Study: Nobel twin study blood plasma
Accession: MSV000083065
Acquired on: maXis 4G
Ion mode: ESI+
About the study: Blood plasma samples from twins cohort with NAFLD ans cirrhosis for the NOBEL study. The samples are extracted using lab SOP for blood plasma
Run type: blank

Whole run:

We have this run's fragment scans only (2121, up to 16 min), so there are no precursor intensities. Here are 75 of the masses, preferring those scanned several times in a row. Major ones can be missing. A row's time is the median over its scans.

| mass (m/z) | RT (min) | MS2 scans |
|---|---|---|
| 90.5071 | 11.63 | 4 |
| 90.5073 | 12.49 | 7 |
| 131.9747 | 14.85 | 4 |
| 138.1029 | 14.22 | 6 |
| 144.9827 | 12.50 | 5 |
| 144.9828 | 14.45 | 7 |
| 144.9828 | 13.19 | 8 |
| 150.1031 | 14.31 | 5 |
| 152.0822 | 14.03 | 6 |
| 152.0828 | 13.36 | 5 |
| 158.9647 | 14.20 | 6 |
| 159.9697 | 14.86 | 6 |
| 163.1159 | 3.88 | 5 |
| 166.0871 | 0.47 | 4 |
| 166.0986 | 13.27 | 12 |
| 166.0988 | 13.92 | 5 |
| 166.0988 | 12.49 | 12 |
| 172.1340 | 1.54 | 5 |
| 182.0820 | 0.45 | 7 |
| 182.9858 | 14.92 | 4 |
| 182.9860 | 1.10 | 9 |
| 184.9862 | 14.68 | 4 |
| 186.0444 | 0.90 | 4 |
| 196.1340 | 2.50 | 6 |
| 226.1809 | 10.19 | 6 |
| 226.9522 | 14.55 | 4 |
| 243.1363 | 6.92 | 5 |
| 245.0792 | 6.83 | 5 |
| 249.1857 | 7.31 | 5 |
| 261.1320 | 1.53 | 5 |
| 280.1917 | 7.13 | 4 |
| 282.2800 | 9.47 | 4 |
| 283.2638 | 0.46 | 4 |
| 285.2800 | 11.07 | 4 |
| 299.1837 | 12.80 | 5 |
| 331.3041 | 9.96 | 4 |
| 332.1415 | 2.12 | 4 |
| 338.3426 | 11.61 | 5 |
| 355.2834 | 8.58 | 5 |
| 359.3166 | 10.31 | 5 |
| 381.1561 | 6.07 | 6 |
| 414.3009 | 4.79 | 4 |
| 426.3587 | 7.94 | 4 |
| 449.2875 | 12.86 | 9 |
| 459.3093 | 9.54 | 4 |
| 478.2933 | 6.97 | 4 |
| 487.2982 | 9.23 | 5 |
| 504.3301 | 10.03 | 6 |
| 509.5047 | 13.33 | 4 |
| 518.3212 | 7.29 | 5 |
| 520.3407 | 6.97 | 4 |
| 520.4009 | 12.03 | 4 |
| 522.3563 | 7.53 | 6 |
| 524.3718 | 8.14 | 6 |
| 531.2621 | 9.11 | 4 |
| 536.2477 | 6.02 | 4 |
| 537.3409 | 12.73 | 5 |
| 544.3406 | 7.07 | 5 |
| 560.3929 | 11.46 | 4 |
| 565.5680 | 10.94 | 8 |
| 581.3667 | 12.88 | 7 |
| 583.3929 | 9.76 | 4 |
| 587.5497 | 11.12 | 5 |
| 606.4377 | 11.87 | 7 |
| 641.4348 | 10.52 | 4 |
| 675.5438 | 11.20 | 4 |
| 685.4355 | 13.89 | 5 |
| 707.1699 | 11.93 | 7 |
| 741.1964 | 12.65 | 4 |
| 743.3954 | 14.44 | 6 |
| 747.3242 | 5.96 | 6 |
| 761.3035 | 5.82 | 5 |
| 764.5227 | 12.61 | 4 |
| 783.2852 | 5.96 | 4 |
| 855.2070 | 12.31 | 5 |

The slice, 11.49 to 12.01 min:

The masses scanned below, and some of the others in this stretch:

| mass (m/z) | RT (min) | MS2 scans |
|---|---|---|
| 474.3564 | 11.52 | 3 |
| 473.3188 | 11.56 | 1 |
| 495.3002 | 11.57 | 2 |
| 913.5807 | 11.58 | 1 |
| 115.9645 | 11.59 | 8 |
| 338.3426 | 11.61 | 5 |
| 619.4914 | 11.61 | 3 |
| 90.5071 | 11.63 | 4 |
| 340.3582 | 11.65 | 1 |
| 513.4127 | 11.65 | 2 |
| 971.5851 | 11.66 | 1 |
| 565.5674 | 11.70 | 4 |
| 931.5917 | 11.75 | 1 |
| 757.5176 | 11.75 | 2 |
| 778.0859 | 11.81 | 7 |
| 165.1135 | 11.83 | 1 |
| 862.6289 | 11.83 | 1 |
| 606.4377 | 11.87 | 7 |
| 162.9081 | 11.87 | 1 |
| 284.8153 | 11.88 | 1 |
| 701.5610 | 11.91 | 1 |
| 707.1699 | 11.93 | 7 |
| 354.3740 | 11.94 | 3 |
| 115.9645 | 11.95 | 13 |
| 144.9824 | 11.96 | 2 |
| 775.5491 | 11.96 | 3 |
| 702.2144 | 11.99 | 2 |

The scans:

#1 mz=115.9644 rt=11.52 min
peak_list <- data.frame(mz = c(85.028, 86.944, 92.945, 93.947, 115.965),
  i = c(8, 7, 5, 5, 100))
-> Reads as inorganic or metal-containing ion. (p = 0.65)

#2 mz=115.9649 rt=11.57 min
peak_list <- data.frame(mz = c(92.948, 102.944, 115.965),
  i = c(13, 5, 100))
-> Reads as inorganic or metal-containing ion. A better scan would help confirm this. (p = 0.78)

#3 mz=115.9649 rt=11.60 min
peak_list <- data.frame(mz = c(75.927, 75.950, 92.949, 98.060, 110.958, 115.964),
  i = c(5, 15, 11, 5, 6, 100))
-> Reads as inorganic or metal-containing ion. (p = 0.65)

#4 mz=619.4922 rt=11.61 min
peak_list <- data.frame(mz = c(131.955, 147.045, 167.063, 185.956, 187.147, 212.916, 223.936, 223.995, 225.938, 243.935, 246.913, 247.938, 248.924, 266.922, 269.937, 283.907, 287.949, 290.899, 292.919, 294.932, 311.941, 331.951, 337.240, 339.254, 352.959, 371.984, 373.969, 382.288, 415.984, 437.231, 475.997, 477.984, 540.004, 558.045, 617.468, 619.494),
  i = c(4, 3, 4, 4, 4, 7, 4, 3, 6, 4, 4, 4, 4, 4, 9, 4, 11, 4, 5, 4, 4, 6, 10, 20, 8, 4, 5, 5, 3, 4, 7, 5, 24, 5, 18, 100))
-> Tentative composition C36H68NaO6+. A better scan would help confirm this.

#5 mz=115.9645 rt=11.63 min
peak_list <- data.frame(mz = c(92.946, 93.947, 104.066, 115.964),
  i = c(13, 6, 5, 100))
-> Reads as inorganic or metal-containing ion. A better scan would help confirm this. (p = 0.75)

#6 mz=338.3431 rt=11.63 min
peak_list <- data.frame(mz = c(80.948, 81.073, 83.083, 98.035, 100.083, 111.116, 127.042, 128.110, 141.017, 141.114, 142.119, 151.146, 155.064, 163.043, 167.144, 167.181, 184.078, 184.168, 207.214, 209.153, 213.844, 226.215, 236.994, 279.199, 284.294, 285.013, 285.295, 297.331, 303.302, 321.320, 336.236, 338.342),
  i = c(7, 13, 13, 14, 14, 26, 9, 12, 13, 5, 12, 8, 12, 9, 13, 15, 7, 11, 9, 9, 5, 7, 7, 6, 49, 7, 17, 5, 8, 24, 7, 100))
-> Ion formula C22H44NO+; adduct and structure open. A better scan would help confirm this.

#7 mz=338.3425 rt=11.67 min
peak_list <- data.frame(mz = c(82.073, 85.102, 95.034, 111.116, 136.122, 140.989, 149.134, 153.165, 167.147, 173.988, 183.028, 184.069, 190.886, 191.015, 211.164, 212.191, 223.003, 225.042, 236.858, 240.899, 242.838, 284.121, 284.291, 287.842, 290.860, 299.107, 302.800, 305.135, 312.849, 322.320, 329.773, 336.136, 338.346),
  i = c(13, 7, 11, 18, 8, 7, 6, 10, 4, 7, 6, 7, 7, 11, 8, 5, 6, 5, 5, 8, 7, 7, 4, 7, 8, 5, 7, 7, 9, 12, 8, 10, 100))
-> Low-mass fragments fit 153.165 C11H21+, 85.102 C6H13+.

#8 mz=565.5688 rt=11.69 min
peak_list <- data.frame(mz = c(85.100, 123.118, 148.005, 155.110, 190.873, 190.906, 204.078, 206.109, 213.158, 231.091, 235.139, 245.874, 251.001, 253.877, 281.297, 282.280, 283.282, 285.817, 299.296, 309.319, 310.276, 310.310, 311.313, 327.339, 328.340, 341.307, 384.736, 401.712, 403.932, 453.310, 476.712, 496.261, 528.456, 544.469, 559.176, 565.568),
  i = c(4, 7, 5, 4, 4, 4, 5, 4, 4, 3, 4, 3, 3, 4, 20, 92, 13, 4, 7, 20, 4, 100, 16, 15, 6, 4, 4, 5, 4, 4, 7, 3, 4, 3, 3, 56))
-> Ion C36H73N2O2+, likely [M+H]+ of C36H72N2O2; structure open. A better scan would help confirm this. (p = 0.71).
Peaks:
m/z 565.568 C36H73N2O2+ precursor
m/z 327.339 C20H43N2O+
m/z 310.310 C20H40NO+
m/z 299.296 C19H39O2+
m/z 282.280 C18H36NO+
m/z 281.297 C18H37N2+
m/z 123.118 C9H15+
Candidates for C36H72N2O2 [M+H]+, with the chance of each:
N-[2-(hexadecanoylamino)ethyl]octadecanamide, CCCCCCCCCCCCCCCCCC(=O)NCCNC(=O)CCCCCCCCCCCCCCC: 23%
N-[4-(hexadecanoylamino)butyl]hexadecanamide, CCCCCCCCCCCCCCCC(=O)NCCCCNC(=O)CCCCCCCCCCCCCCC: 13%
other: 64%

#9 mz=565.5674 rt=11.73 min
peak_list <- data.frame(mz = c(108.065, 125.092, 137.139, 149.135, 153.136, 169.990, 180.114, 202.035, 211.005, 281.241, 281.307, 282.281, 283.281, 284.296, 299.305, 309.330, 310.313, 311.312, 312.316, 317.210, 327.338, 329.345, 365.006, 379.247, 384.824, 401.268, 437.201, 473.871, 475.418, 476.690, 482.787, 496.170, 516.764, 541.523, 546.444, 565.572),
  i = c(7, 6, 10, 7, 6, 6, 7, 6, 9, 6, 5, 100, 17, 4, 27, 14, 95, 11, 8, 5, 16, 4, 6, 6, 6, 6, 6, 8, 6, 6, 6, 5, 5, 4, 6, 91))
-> Ion C36H73N2O2+, likely [M+H]+ of C36H72N2O2; structure open. (p = 0.76).
Peaks:
m/z 565.572 C36H73N2O2+ precursor
m/z 327.338 C20H43N2O+
m/z 310.313 C20H40NO+
m/z 284.296 C18H38NO+
m/z 282.281 C18H36NO+
Candidates for C36H72N2O2 [M+H]+, with the chance of each:
N-[2-(hexadecanoylamino)ethyl]octadecanamide, CCCCCCCCCCCCCCCCCC(=O)NCCNC(=O)CCCCCCCCCCCCCCC: 32%
N-[4-(hexadecanoylamino)butyl]hexadecanamide, CCCCCCCCCCCCCCCC(=O)NCCCCNC(=O)CCCCCCCCCCCCCCC: 18%
other: 50%

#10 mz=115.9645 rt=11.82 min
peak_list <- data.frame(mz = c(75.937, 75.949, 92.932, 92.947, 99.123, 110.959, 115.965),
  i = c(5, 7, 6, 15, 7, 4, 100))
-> Reads as inorganic or metal-containing ion. (p = 0.65)

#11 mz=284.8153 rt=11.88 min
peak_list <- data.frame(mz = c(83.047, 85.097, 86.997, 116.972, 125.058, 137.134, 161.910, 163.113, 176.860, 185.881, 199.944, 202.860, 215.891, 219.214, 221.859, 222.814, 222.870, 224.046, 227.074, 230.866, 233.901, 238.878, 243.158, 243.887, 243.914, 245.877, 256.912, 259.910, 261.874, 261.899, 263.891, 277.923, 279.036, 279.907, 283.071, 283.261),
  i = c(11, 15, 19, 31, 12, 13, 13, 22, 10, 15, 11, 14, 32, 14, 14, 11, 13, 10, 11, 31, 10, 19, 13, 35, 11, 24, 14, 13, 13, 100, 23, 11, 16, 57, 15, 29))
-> Reads as inorganic or metal-containing ion. (p = 0.65)

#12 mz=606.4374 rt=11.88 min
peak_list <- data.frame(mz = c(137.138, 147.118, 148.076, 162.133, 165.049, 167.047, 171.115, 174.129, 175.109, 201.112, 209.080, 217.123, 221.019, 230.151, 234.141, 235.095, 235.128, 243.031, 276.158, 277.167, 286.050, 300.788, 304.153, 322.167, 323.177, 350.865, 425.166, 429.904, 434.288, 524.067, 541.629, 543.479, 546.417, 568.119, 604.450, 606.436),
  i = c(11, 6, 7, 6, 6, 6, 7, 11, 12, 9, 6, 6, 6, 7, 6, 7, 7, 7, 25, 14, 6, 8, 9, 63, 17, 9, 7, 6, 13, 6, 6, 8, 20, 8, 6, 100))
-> Losses from the precursor: C2H4O2 to 546.417. Low-mass fragments fit 174.129 C12H16N+, 147.118 C11H15+.

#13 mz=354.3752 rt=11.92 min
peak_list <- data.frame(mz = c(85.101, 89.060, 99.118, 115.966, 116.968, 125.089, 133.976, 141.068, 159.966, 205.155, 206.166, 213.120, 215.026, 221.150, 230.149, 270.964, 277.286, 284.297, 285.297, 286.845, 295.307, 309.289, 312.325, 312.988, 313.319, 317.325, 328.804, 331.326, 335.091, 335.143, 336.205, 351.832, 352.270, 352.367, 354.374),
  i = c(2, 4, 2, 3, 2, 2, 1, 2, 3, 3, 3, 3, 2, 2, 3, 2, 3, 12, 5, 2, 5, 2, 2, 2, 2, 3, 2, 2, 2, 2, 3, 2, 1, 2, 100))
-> Ion formula C23H48NO+; adduct and structure open. A better scan would help confirm this.

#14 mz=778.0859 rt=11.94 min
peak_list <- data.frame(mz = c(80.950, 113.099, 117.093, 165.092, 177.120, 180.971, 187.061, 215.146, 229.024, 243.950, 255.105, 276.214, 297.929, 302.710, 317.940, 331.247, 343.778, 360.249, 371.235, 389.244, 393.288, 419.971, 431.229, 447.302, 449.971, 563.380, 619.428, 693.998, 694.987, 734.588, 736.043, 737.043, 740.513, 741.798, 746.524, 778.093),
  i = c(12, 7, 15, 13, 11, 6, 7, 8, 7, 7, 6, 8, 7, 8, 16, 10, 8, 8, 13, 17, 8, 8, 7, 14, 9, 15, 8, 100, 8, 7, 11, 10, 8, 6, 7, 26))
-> Losses from the precursor: C3H6 to 736.043. Low-mass fragments fit 165.092 C10H13O2+.

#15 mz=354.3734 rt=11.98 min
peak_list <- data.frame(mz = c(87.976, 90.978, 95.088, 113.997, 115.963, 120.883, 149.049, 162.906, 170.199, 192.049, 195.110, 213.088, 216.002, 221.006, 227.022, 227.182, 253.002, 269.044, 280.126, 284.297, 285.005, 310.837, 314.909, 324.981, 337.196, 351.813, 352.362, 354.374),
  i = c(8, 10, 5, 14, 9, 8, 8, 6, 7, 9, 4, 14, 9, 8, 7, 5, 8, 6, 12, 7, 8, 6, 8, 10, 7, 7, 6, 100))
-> Ion formula C23H48NO+; adduct and structure open. A better scan would help confirm this.

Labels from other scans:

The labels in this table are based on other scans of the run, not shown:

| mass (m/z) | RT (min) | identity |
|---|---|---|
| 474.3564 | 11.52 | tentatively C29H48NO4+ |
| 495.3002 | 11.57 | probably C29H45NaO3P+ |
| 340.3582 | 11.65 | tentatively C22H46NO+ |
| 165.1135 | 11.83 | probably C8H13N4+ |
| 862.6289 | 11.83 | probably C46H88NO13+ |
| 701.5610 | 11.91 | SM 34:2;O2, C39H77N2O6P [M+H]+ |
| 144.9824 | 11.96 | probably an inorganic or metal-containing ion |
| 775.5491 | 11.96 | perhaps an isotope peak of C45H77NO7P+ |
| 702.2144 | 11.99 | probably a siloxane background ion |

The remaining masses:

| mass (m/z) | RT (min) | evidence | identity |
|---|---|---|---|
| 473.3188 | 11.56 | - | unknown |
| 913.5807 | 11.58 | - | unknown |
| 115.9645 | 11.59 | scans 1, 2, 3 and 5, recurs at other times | probably an inorganic or metal-containing ion (perhaps background, or a peak's tail) |
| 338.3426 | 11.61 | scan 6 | probably C22H44NO+ |
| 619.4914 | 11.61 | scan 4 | tentatively C36H68NaO6+ |
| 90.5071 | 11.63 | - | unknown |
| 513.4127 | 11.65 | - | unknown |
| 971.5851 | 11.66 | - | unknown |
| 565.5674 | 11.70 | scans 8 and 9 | probably C36H72N2O2 [M+H]+ |
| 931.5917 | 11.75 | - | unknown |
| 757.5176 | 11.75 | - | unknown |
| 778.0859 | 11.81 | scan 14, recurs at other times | unknown (perhaps background, or a peak's tail) |
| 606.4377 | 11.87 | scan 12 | unknown |
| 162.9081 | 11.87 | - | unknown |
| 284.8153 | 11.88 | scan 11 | probably an inorganic or metal-containing ion |
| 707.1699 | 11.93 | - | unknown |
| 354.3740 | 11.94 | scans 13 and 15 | probably C23H48NO+ |
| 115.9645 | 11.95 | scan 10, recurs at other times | probably an inorganic or metal-containing ion (perhaps background, or a peak's tail) |